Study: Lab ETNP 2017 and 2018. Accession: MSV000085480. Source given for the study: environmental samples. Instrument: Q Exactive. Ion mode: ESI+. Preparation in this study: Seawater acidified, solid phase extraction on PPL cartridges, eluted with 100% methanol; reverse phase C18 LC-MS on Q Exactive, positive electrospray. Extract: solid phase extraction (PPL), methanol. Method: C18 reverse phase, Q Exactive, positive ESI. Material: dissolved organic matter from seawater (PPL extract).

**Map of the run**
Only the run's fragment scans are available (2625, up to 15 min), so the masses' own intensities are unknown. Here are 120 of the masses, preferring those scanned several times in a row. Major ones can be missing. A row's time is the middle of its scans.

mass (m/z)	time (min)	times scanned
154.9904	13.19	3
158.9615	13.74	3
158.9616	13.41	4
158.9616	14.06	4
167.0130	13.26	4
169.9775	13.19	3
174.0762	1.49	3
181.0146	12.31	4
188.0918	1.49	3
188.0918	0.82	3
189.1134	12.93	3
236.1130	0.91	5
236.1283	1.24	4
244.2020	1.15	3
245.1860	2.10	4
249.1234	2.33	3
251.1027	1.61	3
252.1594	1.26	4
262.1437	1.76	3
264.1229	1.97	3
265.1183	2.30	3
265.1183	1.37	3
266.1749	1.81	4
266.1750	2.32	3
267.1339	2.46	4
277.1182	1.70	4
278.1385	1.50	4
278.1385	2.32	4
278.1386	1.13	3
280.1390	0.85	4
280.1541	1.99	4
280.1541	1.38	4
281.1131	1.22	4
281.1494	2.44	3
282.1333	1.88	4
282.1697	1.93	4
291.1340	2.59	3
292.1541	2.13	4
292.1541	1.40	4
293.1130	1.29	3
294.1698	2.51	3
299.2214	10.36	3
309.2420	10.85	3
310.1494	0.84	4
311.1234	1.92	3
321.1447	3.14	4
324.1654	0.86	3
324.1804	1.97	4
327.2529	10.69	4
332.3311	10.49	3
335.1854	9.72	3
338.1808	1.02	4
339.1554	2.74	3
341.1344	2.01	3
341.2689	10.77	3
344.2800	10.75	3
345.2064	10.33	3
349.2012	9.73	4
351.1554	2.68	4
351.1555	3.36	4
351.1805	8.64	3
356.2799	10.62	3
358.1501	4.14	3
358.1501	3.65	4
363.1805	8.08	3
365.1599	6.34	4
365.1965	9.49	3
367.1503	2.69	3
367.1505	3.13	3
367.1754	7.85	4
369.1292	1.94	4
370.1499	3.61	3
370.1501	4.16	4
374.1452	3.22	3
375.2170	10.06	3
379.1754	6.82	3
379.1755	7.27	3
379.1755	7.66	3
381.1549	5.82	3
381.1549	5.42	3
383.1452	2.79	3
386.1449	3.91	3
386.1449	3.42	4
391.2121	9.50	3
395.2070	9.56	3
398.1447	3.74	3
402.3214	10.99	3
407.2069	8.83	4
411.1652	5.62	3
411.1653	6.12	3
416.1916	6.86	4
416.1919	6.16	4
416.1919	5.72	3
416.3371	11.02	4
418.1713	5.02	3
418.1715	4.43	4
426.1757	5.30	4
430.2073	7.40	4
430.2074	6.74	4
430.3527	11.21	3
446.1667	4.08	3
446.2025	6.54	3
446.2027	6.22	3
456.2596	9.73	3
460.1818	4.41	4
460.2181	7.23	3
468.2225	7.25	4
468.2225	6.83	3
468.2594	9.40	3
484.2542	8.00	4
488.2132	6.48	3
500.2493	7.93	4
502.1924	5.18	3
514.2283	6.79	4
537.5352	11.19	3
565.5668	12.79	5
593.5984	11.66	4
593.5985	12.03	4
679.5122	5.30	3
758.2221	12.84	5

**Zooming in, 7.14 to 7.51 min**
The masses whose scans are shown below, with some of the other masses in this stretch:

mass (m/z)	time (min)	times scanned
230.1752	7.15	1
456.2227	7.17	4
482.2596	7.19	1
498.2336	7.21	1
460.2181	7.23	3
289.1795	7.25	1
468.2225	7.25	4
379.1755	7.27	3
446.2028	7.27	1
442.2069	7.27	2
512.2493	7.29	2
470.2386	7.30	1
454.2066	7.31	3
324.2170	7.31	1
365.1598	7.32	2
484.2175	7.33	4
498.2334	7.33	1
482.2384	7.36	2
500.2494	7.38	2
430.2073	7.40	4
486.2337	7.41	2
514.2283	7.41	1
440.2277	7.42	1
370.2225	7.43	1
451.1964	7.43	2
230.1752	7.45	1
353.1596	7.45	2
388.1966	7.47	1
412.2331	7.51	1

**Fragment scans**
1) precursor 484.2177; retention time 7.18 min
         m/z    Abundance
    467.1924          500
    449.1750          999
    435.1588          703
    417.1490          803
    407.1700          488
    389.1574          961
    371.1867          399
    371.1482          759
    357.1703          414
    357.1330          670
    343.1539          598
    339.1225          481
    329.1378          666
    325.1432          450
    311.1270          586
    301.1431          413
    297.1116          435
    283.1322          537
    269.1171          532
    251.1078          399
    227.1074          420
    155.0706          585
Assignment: The ion is C23H34NO10+.
Peak formulas, by exact mass: 155.0706 C8H11O3+; 227.1074 C15H15O2+; 301.1431 C18H21O4+ (loss of C5H13NO6); 325.1432 C20H21O4+; 339.1225 C20H19O5+; 343.1539 C20H23O5+; 357.1330 C20H21O6+; 357.1703 C21H25O5+; 371.1482 C21H23O6+; 407.1700 C21H27O8+ (loss of C2H7NO2); 467.1924 C23H31O10+ (loss of NH3)

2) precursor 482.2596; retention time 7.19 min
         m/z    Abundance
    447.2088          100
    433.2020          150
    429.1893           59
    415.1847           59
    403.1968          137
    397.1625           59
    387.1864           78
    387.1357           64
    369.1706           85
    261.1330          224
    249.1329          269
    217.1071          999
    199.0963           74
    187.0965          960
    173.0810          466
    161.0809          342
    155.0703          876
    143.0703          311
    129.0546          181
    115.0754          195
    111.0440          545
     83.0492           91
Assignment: C21H40NO11+; most likely C21H36O11 as [M+NH4]+. No structure assigned.
Peak formulas, by exact mass: 83.0492 C5H7O+; 111.0440 C6H7O2+; 115.0754 C6H11O2+; 129.0546 C6H9O3+; 143.0703 C7H11O3+; 155.0703 C8H11O3+; 161.0809 C7H13O4+; 173.0810 C8H13O4+; 187.0965 C9H15O4+; 199.0963 C10H15O4+; 217.1071 C10H17O5+; 249.1329 C11H21O6+; 261.1330 C12H21O6+; 387.1864 C15H31O11+ (loss of C6H9N); 403.1968 C19H31O9+

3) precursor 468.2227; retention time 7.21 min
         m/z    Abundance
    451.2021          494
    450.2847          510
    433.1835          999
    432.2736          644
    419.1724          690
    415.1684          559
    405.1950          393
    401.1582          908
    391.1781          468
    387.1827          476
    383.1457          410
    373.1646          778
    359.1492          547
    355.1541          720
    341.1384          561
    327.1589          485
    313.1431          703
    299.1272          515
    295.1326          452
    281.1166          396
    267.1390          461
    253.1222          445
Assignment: The ion is C23H34NO9+. This scan alone may not settle the call.

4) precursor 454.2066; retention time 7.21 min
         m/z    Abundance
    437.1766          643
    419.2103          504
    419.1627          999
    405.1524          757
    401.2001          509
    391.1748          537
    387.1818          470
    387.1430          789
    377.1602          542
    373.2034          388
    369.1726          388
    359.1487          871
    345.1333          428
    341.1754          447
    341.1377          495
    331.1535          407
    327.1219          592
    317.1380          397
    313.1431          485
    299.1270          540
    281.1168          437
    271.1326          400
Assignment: C22H32NO9+; most likely C22H28O9 as [M+NH4]+. No structure assigned.
Peak formulas, by exact mass: 271.1326 C17H19O3+ (loss of C5H13NO6); 313.1431 C19H21O4+; 317.1380 C18H21O5+ (loss of C4H11NO4); 327.1219 C19H19O5+; 331.1535 C19H23O5+ (loss of C3H9NO4); 341.1377 C20H21O5+; 341.1754 C21H25O4+; 345.1333 C19H21O6+; 359.1487 C20H23O6+; 377.1602 C20H25O7+ (loss of C2H7NO2); 387.1430 C21H23O7+; 391.1748 C21H27O7+ (loss of CH5NO2)

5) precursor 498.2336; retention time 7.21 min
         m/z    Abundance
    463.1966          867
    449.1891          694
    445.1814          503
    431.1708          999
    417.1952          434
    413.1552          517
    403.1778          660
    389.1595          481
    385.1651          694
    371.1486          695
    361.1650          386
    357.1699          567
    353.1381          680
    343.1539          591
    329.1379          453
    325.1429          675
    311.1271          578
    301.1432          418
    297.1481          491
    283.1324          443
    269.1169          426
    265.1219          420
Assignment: C24H36NO10+; most likely C24H32O10 as [M+NH4]+. No structure assigned.
Peak formulas, by exact mass: 265.1219 C18H17O2+; 269.1169 C17H17O3+; 301.1432 C18H21O4+ (loss of C6H15NO6); 353.1381 C21H21O5+; 357.1699 C21H25O5+; 361.1650 C20H25O6+ (loss of C4H11NO4); 371.1486 C21H23O6+; 385.1651 C22H25O6+; 389.1595 C21H25O7+; 431.1708 C23H27O8+; 463.1966 C24H31O9+ (loss of H2O + NH3)

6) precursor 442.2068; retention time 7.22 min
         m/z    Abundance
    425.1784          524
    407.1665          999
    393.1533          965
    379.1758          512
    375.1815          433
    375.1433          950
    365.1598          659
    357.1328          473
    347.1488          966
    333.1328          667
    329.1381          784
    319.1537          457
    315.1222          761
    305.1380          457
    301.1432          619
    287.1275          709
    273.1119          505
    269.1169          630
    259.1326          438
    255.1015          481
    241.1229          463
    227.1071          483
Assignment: C21H32NO9+; most likely C21H28O9 as [M+NH4]+. No structure assigned.
Peak formulas, by exact mass: 227.1071 C15H15O2+; 241.1229 C16H17O2+; 259.1326 C16H19O3+ (loss of C5H13NO6); 301.1432 C18H21O4+; 305.1380 C17H21O5+ (loss of C4H11NO4); 315.1222 C18H19O5+; 319.1537 C18H23O5+ (loss of C3H9NO4); 329.1381 C19H21O5+; 333.1328 C18H21O6+; 347.1488 C19H23O6+; 357.1328 C20H21O6+; 365.1598 C19H25O7+ (loss of C2H7NO2); 375.1433 C20H23O7+; 379.1758 C20H27O7+ (loss of CH5NO2); 393.1533 C20H25O8+

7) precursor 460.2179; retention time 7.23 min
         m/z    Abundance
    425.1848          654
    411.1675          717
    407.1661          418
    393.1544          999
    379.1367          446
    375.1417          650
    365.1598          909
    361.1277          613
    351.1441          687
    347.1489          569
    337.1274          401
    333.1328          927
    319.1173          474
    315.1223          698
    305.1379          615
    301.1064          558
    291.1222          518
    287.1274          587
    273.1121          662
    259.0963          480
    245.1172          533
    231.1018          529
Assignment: C21H34NO10+; most likely C21H30O10 as [M+NH4]+. No structure assigned.
Peak formulas, by exact mass: 231.1018 C14H15O3+; 245.1172 C15H17O3+; 315.1223 C18H19O5+; 333.1328 C18H21O6+; 347.1489 C19H23O6+; 351.1441 C18H23O7+; 361.1277 C19H21O7+; 365.1598 C19H25O7+; 393.1544 C20H25O8+

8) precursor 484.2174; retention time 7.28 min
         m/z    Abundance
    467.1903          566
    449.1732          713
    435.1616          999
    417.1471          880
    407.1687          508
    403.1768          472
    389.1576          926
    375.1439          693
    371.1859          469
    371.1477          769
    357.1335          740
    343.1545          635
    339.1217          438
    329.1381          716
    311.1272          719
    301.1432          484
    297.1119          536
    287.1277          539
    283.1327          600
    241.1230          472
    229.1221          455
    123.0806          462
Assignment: The ion is C23H34NO10+. This scan alone may not settle the call.
Peak formulas, by exact mass: 123.0806 C8H11O+; 229.1221 C15H17O2+; 241.1230 C16H17O2+; 287.1277 C17H19O4+ (loss of C6H15NO6); 301.1432 C18H21O4+ (loss of C5H13NO6); 339.1217 C20H19O5+; 343.1545 C20H23O5+; 357.1335 C20H21O6+; 371.1477 C21H23O6+; 371.1859 C22H27O5+; 375.1439 C20H23O7+; 407.1687 C21H27O8+ (loss of C2H7NO2); 467.1903 C23H31O10+ (loss of NH3)

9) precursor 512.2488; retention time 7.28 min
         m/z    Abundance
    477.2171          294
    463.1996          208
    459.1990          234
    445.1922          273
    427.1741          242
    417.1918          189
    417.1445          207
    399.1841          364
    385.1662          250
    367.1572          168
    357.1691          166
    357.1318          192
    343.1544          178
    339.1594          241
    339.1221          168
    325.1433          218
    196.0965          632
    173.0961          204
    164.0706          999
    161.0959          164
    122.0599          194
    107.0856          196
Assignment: Best ion formula, uncertain: C25H38NO10+. This scan alone may not settle the call.
Peak formulas, by exact mass: 107.0856 C8H11+; 161.0959 C11H13O+; 164.0706 C9H10NO2+; 173.0961 C12H13O+; 196.0965 C10H14NO3+; 417.1918 C23H29O7+; 427.1741 C24H27O7+

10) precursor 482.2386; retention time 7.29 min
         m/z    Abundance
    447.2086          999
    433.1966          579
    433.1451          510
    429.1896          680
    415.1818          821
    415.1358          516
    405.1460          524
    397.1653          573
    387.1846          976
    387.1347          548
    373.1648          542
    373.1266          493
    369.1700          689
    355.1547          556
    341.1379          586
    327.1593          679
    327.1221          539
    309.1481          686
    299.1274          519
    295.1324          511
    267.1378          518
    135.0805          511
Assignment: C24H36NO9+; most likely C24H32O9 as [M+NH4]+. No structure assigned. Much of the strong signal is not assigned to this ion.

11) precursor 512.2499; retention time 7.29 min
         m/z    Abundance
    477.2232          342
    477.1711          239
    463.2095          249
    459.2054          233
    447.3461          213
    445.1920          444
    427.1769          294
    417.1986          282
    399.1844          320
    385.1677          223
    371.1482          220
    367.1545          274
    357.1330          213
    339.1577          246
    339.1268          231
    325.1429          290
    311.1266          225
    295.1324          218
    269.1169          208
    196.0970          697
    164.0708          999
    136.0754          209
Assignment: Best ion formula, uncertain: C25H38NO10+. This scan alone may not settle the call.

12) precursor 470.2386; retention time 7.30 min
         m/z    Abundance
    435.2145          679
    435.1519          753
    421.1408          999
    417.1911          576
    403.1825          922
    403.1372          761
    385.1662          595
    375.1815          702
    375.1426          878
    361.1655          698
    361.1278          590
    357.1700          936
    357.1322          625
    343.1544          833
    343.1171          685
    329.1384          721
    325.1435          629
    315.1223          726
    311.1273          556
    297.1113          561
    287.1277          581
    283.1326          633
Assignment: The ion is C23H36NO9+. Much of the strong signal is not assigned to this ion.

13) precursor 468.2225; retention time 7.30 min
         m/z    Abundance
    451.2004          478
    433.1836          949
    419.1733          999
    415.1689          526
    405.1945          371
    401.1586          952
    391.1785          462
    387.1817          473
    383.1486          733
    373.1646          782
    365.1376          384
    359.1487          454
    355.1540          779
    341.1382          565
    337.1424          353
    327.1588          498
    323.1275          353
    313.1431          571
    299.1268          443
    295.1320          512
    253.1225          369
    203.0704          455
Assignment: C23H34NO9+; most likely C23H30O9 as [M+NH4]+. No structure assigned.
Peak formulas, by exact mass: 203.0704 C12H11O3+; 253.1225 C17H17O2+; 323.1275 C20H19O4+; 327.1588 C20H23O4+; 337.1424 C21H21O4+; 341.1382 C20H21O5+; 355.1540 C21H23O5+; 359.1487 C20H23O6+; 365.1376 C22H21O5+; 373.1646 C21H25O6+; 383.1486 C22H23O6+; 401.1586 C22H25O7+

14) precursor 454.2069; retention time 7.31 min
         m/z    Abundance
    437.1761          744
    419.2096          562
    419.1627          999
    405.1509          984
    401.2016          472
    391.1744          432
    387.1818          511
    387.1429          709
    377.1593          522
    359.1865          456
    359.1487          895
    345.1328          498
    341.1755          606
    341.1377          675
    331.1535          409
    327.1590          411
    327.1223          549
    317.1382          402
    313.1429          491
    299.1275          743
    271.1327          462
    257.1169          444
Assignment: C22H32NO9+; most likely C22H28O9 as [M+NH4]+. No structure assigned.
Peak formulas, by exact mass: 257.1169 C16H17O3+ (loss of C6H15NO6); 271.1327 C17H19O3+ (loss of C5H13NO6); 313.1429 C19H21O4+; 317.1382 C18H21O5+ (loss of C4H11NO4); 327.1223 C19H19O5+; 327.1590 C20H23O4+; 331.1535 C19H23O5+ (loss of C3H9NO4); 341.1377 C20H21O5+; 341.1755 C21H25O4+; 345.1328 C19H21O6+; 359.1487 C20H23O6+; 359.1865 C21H27O5+ (loss of CH5NO4); 377.1593 C20H25O7+ (loss of C2H7NO2); 387.1429 C21H23O7+; 391.1744 C21H27O7+ (loss of CH5NO2)

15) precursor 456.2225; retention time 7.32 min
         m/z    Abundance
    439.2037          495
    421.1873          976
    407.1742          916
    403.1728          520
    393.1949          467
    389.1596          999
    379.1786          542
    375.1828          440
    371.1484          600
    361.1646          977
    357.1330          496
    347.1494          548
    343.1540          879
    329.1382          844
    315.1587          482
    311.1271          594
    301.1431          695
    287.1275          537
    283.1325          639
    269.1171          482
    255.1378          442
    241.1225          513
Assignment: C22H34NO9+; most likely C22H30O9 as [M+NH4]+. No structure assigned.

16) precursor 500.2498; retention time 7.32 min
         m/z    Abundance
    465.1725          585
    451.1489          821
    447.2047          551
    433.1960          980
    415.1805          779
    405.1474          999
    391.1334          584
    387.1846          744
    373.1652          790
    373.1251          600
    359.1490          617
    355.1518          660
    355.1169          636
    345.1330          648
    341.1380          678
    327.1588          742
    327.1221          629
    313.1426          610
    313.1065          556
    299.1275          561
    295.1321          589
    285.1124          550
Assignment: The ion is C24H38NO10+. Another ion of the same compound would help confirm this. Much of the strong signal is not assigned to this ion.

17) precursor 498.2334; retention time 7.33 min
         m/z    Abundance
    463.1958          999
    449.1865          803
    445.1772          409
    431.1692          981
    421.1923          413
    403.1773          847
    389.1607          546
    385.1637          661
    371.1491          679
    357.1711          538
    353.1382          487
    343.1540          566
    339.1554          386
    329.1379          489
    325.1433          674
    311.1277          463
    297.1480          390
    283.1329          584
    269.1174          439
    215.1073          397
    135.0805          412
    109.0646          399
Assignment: C24H36NO10+; most likely C24H32O10 as [M+NH4]+. No structure assigned.

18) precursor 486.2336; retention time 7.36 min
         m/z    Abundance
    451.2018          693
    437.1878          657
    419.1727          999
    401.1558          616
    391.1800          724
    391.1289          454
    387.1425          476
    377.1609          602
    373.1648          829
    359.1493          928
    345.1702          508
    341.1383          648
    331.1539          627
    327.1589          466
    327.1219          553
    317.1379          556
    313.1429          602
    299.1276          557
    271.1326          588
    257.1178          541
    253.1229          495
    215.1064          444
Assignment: The ion is C23H36NO10+.

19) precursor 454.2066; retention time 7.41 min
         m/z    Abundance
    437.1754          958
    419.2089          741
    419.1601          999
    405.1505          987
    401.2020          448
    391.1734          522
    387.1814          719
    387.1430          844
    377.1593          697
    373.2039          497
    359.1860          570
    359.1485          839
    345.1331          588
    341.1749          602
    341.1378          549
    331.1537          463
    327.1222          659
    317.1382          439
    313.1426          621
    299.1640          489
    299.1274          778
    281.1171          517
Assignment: C22H32NO9+; most likely C22H28O9 as [M+NH4]+. No structure assigned.
Peak formulas, by exact mass: 299.1640 C19H23O3+ (loss of C3H9NO6); 313.1426 C19H21O4+; 317.1382 C18H21O5+ (loss of C4H11NO4); 327.1222 C19H19O5+; 331.1537 C19H23O5+ (loss of C3H9NO4); 341.1378 C20H21O5+; 341.1749 C21H25O4+; 345.1331 C19H21O6+; 359.1485 C20H23O6+; 359.1860 C21H27O5+ (loss of CH5NO4); 377.1593 C20H25O7+ (loss of C2H7NO2); 387.1430 C21H23O7+

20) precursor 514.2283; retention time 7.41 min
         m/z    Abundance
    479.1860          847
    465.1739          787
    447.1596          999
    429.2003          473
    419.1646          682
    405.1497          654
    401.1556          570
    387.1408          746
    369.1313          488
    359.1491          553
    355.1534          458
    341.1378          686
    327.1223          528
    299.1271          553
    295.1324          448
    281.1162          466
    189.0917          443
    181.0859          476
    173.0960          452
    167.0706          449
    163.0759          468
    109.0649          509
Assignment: The ion is C24H36NO11+. This scan alone may not settle the call.

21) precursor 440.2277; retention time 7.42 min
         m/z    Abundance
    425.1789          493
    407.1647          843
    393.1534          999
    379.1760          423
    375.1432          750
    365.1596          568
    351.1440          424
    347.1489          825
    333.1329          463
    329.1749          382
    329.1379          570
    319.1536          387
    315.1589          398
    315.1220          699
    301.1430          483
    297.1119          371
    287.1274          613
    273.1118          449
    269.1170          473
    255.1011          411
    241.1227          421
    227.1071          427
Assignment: C22H34NO8+; most likely C22H30O8 as [M+NH4]+. No structure assigned.

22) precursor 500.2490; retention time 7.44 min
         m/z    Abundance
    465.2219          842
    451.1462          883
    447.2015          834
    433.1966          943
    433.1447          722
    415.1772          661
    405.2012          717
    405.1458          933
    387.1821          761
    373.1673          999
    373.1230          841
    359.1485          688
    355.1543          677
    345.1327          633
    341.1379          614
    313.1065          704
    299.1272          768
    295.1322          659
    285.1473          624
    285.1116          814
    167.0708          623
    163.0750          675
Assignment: Best ion formula, uncertain: C24H38NO10+. Another ion of the same compound would help confirm this. Much of the strong signal is not assigned to this ion.

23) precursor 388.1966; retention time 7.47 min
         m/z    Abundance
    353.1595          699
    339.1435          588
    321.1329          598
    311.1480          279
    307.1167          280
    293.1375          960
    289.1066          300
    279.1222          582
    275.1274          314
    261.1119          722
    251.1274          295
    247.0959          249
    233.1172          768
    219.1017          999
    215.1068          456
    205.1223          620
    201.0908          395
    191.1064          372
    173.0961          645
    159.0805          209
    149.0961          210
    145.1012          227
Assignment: C18H30NO8+; most likely C18H26O8 as [M+NH4]+. No structure assigned.
Peak formulas, by exact mass: 145.1012 C11H13+; 149.0961 C10H13O+; 159.0805 C11H11O+; 173.0961 C12H13O+; 191.1064 C12H15O2+ (loss of C6H15NO6); 201.0908 C13H13O2+; 205.1223 C13H17O2+ (loss of C5H13NO6); 251.1274 C14H19O4+ (loss of C4H11NO4); 261.1119 C15H17O4+; 275.1274 C16H19O4+; 279.1222 C15H19O5+; 289.1066 C16H17O5+; 293.1375 C16H21O5+; 307.1167 C16H19O6+; 311.1480 C16H23O6+ (loss of C2H7NO2); 321.1329 C17H21O6+; 339.1435 C17H23O7+; 353.1595 C18H25O7+ (loss of H2O + NH3)

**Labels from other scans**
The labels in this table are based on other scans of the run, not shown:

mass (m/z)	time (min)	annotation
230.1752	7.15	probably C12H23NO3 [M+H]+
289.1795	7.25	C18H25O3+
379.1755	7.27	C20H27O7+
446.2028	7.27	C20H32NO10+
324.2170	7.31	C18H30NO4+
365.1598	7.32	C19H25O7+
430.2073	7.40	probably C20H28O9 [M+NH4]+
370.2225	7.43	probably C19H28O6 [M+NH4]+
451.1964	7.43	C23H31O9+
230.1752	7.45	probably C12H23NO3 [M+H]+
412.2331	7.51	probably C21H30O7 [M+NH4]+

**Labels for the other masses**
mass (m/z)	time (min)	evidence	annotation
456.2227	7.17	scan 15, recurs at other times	probably C22H30O9 [M+NH4]+ (perhaps background, or a peak's tail)
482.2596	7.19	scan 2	probably C21H36O11 [M+NH4]+
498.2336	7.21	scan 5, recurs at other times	probably C24H32O10 [M+NH4]+ (perhaps background, or a peak's tail)
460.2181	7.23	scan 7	probably C21H30O10 [M+NH4]+
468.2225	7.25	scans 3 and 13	probably C23H30O9 [M+NH4]+
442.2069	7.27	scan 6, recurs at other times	probably C21H28O9 [M+NH4]+ (perhaps background, or a peak's tail)
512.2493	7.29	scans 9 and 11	tentatively C25H38NO10+
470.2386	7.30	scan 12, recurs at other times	probably C23H36NO9+ (the spectrum may be mixed) (perhaps background, or a peak's tail)
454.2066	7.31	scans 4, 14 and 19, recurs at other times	probably C22H28O9 [M+NH4]+ (perhaps background, or a peak's tail)
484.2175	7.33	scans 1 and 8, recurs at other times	C23H34NO10+ (perhaps background, or a peak's tail)
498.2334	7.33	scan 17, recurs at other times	probably C24H32O10 [M+NH4]+ (perhaps background, or a peak's tail)
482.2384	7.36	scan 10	probably C24H32O9 [M+NH4]+ (the spectrum may be mixed)
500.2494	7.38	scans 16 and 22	probably C24H38NO10+ (the spectrum may be mixed)
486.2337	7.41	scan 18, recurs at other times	probably C23H36NO10+ (perhaps background, or a peak's tail)
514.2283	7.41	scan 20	probably C24H36NO11+
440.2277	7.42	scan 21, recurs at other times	probably C22H30O8 [M+NH4]+ (perhaps background, or a peak's tail)
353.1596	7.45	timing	probably [M+H-H2O]+ of the molecule that gives 388.1966 (C18H26O8)
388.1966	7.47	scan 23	probably C18H26O8 [M+NH4]+

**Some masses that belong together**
- At 7.47 min, 2 masses probably come from one molecule, C18H26O8: 388.1966 [M+NH4]+ and 353.1596 [M+H-H2O]+.